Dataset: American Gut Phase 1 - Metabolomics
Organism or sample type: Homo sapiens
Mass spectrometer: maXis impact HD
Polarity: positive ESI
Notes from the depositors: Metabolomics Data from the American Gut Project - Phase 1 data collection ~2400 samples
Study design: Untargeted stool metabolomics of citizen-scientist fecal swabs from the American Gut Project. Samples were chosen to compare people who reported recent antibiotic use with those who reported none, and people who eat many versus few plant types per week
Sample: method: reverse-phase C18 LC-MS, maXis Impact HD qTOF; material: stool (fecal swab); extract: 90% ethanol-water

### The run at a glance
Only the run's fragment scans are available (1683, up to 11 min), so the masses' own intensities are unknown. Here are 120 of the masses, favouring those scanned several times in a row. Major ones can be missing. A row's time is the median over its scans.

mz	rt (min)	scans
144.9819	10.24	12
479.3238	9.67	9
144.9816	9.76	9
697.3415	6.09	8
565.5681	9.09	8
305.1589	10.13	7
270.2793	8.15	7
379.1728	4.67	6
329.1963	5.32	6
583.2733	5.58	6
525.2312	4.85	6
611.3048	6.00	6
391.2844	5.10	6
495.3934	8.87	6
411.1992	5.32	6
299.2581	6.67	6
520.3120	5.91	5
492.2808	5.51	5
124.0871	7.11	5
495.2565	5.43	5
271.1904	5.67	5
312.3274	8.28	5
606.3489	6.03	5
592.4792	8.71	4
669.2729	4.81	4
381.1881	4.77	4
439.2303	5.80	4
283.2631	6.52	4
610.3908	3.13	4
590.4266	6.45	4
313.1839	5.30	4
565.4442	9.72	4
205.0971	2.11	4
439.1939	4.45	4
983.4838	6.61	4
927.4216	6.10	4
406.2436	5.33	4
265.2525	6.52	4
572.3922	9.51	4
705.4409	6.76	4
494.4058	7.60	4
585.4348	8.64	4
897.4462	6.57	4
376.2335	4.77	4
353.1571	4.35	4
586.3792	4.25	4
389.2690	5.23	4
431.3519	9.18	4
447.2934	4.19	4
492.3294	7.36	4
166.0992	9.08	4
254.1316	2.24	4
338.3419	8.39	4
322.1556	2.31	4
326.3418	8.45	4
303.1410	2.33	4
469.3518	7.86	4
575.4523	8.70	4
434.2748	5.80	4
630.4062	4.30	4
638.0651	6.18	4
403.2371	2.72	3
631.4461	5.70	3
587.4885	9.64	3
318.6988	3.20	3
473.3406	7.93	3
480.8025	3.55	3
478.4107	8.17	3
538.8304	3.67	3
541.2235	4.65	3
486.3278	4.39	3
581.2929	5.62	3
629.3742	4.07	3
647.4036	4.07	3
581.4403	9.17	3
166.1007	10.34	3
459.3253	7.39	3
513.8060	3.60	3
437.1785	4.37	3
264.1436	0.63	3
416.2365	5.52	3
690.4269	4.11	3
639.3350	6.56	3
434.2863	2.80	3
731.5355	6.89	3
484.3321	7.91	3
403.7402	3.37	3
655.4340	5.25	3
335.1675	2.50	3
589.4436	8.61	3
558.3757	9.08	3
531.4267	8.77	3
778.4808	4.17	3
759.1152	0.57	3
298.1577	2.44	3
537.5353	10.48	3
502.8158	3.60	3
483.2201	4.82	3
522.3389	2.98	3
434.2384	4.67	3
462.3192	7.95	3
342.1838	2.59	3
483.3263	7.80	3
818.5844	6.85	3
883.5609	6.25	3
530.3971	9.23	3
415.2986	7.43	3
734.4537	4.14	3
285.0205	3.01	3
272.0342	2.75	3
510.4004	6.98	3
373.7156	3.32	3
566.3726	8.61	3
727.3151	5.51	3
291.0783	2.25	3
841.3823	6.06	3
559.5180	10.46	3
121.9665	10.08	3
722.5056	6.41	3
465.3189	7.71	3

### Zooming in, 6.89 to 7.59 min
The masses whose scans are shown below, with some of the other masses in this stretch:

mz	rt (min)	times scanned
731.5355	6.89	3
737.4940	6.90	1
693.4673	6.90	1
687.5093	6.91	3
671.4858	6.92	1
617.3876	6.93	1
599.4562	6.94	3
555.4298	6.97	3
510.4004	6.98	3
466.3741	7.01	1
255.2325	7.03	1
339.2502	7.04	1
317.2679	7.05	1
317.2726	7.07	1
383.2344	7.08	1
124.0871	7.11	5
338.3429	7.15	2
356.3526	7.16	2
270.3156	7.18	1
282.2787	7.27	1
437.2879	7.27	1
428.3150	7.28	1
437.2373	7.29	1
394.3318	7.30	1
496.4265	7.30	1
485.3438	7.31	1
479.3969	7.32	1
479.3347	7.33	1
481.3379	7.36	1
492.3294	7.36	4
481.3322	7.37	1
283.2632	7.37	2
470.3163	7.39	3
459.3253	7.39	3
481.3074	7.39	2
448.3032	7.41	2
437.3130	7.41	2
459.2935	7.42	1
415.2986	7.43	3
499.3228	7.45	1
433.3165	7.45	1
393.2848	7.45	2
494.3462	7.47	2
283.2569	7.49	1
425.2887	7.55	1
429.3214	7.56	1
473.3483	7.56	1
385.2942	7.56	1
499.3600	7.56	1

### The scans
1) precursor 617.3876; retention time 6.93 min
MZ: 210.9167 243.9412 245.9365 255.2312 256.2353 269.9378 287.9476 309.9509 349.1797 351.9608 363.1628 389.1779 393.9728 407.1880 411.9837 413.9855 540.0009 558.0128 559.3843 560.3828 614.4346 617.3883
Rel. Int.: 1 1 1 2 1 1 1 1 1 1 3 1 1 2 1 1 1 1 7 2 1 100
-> Ion C30H58NaO11+, likely [M+Na]+ of C30H58O11; structure open. (p = 0.93).
Assigned peaks:
m/z 255.2312 C16H31O2+
m/z 389.1779 C16H30NaO9+
m/z 559.3843 C30H55O9+
m/z 617.3883 C30H58NaO11+ precursor
Structure candidates for C30H58O11 [M+Na]+, most likely first:
0.18 CCCCCCCCCCCCCC(=O)OCCOCCOCCOCCOCCOCCOCCOCC(=O)O (in silico)
0.82 not listed

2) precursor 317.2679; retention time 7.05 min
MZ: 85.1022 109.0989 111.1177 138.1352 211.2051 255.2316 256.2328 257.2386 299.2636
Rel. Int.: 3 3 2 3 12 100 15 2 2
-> Likely 2-(2-hydroxyethoxy)ethyl tetradecanoate, CCCCCCCCCCCCCC(=O)OCCOCCO or a close isomer (C18H36O4, [M+H]+). (p = 0.70). Likely class: Fatty Acyls. This scan alone may not settle the call.
Assigned peaks:
m/z 211.2051 C14H27O+
m/z 255.2316 C16H31O2+ (loss of C2H6O2)

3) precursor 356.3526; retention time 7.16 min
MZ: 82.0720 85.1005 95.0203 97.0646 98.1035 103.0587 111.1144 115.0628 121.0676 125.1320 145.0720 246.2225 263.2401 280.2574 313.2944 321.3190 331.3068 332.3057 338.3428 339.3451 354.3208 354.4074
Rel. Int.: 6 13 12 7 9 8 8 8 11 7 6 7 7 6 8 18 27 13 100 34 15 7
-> Composition C22H46NO2+; not identified further.

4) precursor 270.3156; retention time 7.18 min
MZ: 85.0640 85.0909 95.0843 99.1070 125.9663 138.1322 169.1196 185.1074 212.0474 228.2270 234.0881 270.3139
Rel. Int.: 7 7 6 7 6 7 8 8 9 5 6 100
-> Best ion formula, uncertain: C18H40N+.

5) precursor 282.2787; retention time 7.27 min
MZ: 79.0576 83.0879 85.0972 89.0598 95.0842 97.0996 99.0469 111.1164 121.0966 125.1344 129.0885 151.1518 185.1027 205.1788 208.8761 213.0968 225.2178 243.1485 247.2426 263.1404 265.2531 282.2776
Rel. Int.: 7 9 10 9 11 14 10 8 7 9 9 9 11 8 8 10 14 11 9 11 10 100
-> Composition C18H36NO+; not identified further.

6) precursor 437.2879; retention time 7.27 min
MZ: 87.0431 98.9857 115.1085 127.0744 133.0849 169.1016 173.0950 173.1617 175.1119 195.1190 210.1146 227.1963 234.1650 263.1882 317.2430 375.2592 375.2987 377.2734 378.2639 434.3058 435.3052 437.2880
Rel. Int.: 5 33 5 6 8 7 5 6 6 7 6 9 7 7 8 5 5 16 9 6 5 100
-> Best ion formula, uncertain: C23H42NaO6+. This scan alone may not settle the call.

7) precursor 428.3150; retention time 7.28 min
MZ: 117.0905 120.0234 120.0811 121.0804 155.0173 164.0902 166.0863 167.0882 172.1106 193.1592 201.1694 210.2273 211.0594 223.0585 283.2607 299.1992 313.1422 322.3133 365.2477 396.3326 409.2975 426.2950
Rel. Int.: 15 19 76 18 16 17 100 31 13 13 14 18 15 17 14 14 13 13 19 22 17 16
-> Likely the lipid FA 18:2 amide of phenylalanine (C27H41NO3, [M+H]+).

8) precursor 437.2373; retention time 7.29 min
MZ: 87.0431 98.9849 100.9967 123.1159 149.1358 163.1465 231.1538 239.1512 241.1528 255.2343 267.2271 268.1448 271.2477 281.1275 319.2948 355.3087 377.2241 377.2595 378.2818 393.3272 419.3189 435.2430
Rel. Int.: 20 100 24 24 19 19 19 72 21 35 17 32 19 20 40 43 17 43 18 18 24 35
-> By mass alone: 123.1159 C9H15+, 87.0431 C4H7O2+. No formula scored well. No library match.

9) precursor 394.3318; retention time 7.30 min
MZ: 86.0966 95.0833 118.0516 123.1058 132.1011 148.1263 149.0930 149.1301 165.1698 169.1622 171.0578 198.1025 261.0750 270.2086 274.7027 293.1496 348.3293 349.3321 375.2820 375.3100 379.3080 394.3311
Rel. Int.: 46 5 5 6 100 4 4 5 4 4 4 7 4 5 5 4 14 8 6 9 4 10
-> Ion C24H44NO3+, likely [M+H]+ of C24H43NO3; structure open. (p = 0.82). Likely class: Carboxylic acids and derivatives.
Assigned peaks:
m/z 86.0966 C5H12N+
m/z 132.1011 C6H14NO2+
m/z 394.3311 C24H44NO3+ precursor

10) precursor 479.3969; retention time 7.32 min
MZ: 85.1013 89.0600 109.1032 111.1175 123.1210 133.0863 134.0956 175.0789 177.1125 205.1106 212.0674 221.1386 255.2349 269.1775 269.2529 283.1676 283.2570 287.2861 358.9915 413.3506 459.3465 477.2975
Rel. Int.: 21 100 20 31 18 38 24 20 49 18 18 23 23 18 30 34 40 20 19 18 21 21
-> Best ion formula, uncertain: C26H55O7+. This scan alone may not settle the call.

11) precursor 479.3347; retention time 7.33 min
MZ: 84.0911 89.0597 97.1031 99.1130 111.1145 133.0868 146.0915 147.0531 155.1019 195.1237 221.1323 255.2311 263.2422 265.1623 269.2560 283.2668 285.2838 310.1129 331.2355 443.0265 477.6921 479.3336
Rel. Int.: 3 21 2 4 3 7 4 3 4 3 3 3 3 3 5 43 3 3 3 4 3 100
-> Best ion formula, uncertain: C28H47O6+. This scan alone may not settle the call.

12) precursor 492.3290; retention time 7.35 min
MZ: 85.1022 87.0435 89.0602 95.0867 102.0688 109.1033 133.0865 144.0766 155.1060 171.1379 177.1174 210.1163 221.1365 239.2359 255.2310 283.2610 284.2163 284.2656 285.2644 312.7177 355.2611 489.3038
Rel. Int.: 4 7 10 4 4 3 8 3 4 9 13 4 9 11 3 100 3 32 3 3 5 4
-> Best ion formula, uncertain: C28H46NO6+. This scan alone may not settle the call. (p = 0.72).
Assigned peaks:
m/z 87.0435 C4H7O2+
m/z 171.1379 C10H19O2+
m/z 239.2359 C16H31O+
m/z 283.2610 C18H35O2+
m/z 355.2611 C24H35O2+

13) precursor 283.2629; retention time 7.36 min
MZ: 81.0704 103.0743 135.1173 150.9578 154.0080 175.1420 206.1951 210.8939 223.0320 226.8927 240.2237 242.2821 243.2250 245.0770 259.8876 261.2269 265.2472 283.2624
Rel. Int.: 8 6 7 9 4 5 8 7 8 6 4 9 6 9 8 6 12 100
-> Best ion formula, uncertain: C18H35O2+.

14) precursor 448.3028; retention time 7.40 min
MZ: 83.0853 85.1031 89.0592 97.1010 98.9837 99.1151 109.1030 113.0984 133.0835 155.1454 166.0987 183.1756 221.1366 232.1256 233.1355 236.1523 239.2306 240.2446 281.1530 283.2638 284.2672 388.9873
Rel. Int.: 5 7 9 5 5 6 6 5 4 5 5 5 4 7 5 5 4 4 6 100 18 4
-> Composition C26H42NO5+; not identified further. This scan alone may not settle the call. (p = 0.90).
Assigned peaks:
m/z 83.0853 C6H11+
m/z 97.1010 C7H13+
m/z 283.2638 C18H35O2+

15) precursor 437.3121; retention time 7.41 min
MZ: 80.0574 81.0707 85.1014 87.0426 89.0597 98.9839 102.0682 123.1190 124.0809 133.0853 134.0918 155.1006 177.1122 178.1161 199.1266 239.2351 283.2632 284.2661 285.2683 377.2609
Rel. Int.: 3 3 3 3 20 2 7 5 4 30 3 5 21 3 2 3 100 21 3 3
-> Best ion formula, uncertain: C22H45O8+. This scan alone may not settle the call. (p = 0.76).
Assigned peaks:
m/z 89.0597 C4H9O2+
m/z 283.2632 C18H35O2+

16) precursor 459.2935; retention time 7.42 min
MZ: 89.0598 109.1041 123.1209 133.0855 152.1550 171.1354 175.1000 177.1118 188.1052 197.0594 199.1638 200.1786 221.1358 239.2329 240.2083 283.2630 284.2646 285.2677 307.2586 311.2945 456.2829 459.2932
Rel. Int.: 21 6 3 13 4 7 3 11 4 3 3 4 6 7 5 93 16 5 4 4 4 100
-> Best ion formula, uncertain: C24H43O8+. This scan alone may not settle the call. (p = 0.77).
Assigned peaks:
m/z 89.0598 C4H9O2+
m/z 283.2630 C18H35O2+
m/z 311.2945 C20H39O2+
m/z 459.2932 C24H43O8+ precursor

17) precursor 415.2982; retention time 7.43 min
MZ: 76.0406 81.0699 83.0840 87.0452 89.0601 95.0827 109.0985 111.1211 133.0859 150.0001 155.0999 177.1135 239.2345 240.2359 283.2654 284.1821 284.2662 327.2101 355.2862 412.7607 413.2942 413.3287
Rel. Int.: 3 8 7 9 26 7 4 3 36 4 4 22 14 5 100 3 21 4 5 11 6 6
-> By mass alone: 89.0601 C4H9O2+, 81.0699 C6H9+. No formula scored well. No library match.

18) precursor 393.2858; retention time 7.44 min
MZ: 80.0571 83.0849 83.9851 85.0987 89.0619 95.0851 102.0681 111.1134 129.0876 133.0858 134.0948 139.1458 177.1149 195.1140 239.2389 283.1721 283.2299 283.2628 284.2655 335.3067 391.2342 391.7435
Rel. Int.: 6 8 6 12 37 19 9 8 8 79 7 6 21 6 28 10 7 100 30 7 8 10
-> Best ion formula, uncertain: C20H41O7+. This scan alone may not settle the call. (p = 0.72).
Assigned peaks:
m/z 83.0849 C6H11+
m/z 95.0851 C7H11+
m/z 283.2628 C18H35O2+

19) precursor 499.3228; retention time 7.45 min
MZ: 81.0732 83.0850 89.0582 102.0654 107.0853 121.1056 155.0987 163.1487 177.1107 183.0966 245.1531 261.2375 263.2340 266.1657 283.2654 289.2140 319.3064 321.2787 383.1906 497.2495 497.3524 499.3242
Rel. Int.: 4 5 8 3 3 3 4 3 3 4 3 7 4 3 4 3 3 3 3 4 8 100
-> By mass alone: 163.1487 C12H19+, 107.0853 C8H11+, 102.0654 C3H8N3O+, 83.0850 C6H11+. No formula scored well. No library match.

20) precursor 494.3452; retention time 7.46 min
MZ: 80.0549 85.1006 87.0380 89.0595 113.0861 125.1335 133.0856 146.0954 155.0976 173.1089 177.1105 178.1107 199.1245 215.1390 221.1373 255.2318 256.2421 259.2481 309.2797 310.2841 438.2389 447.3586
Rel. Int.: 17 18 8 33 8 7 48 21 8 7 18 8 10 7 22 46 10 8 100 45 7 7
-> Best ion formula, uncertain: C26H49NNaO6+. This scan alone may not settle the call. (p = 0.80).
Assigned peaks:
m/z 85.1006 C6H13+
m/z 146.0954 C10H12N+
m/z 215.1390 C13H20NaO+
m/z 255.2318 C16H31O2+
m/z 309.2797 C20H37O2+

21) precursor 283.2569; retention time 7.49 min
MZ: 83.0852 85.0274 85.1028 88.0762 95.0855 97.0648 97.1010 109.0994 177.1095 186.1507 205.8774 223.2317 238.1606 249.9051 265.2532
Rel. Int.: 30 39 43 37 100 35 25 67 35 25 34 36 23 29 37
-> By mass alone: 83.0852 C6H11+. No formula scored well. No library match.

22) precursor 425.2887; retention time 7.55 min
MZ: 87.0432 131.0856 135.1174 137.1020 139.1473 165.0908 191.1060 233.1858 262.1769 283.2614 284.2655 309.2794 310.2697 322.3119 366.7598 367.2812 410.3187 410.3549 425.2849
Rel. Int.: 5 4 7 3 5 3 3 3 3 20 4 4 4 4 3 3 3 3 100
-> Tentatively Span 40, CCCCCCCCCCCCCCCC(=O)OCC(O)C1OCC(O)C1O or a related isomer (C22H42O6, [M+Na]+). This scan alone may not settle the call. (p = 0.59).
Assigned peaks:
m/z 87.0432 C4H7O2+
m/z 131.0856 C10H11+
m/z 135.1174 C10H15+
m/z 139.1473 C10H19+
m/z 165.0908 C10H13O2+
m/z 191.1060 C12H15O2+
m/z 233.1858 C14H26NaO+
m/z 283.2614 C18H35O2+
m/z 309.2794 C20H37O2+
m/z 367.2812 C20H40NaO4+ (loss of C2H2O2)
m/z 425.2849 C22H42NaO6+ precursor

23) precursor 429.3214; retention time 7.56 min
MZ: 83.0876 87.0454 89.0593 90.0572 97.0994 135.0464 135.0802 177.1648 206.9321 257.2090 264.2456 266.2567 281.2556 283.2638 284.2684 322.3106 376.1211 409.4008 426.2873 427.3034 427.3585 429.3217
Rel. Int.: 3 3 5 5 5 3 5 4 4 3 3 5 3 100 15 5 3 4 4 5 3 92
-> Best ion formula, uncertain: C24H45O6+. (p = 0.63).
Assigned peaks:
m/z 135.0802 C9H11O+
m/z 283.2638 C18H35O2+
m/z 429.3217 C24H45O6+ precursor

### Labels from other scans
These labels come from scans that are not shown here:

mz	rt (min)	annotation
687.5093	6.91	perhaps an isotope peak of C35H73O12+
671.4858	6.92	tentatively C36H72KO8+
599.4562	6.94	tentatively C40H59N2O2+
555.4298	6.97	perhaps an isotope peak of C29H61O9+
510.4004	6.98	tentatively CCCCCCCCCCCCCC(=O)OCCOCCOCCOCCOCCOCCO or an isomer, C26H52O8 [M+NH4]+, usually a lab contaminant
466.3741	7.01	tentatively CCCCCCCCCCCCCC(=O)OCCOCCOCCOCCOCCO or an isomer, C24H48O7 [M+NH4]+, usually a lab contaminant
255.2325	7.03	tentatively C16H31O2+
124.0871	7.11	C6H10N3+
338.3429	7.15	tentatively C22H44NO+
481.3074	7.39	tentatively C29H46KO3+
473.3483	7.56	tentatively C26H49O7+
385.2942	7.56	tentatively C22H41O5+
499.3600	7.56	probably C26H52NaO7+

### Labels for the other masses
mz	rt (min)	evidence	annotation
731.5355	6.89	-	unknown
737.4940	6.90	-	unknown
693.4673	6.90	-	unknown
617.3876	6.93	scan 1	probably C30H58O11 [M+Na]+
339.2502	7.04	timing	probably [M+Na]+ of the molecule that gives 317.2679 (likely 2-(2-hydroxyethoxy)ethyl tetradecanoate or an isomer), usually a lab contaminant
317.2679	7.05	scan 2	likely 2-(2-hydroxyethoxy)ethyl tetradecanoate or an isomer, C18H36O4 [M+H]+, usually a lab contaminant
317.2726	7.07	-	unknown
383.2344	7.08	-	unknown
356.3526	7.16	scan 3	probably C22H46NO2+
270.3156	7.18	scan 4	tentatively C18H40N+
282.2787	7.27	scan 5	probably C18H36NO+
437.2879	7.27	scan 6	tentatively C23H42NaO6+
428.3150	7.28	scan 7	likely FA 18:2 amide of phenylalanine, C27H41NO3 [M+H]+
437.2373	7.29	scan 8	unknown
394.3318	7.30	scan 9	probably C24H43NO3 [M+H]+
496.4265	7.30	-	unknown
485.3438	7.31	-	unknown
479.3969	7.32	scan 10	tentatively C26H55O7+
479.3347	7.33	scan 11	tentatively C28H47O6+
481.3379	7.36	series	likely a PEG-type polymer or detergent, one of a series with steps of C2H4O
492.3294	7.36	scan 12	tentatively C28H46NO6+
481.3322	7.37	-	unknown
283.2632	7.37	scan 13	tentatively C18H35O2+
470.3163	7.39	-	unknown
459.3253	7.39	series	likely a PEG-type polymer or detergent, one of a series with steps of C2H4O
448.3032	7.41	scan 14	probably C26H42NO5+
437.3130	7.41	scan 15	tentatively C22H45O8+, in a PEG-type series, so probably a contaminant
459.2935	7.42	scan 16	tentatively C24H43O8+
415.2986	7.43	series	likely a PEG-type polymer or detergent, one of a series with steps of C2H4O
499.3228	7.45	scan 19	unknown
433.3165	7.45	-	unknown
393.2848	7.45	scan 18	tentatively C20H41O7+, in a PEG-type series, so probably a contaminant
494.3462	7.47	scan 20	tentatively C26H49NNaO6+
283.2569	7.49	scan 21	unknown
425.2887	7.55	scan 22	tentatively Span 40 or an isomer, C22H42O6 [M+Na]+, usually a lab contaminant
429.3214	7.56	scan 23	tentatively C24H45O6+

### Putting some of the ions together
- At 7.05 min, 2 masses probably come from one molecule, likely 2-(2-hydroxyethoxy)ethyl tetradecanoate or an isomer (C18H36O4), usually a lab contaminant: 317.2679 [M+H]+ and 339.2502 [M+Na]+.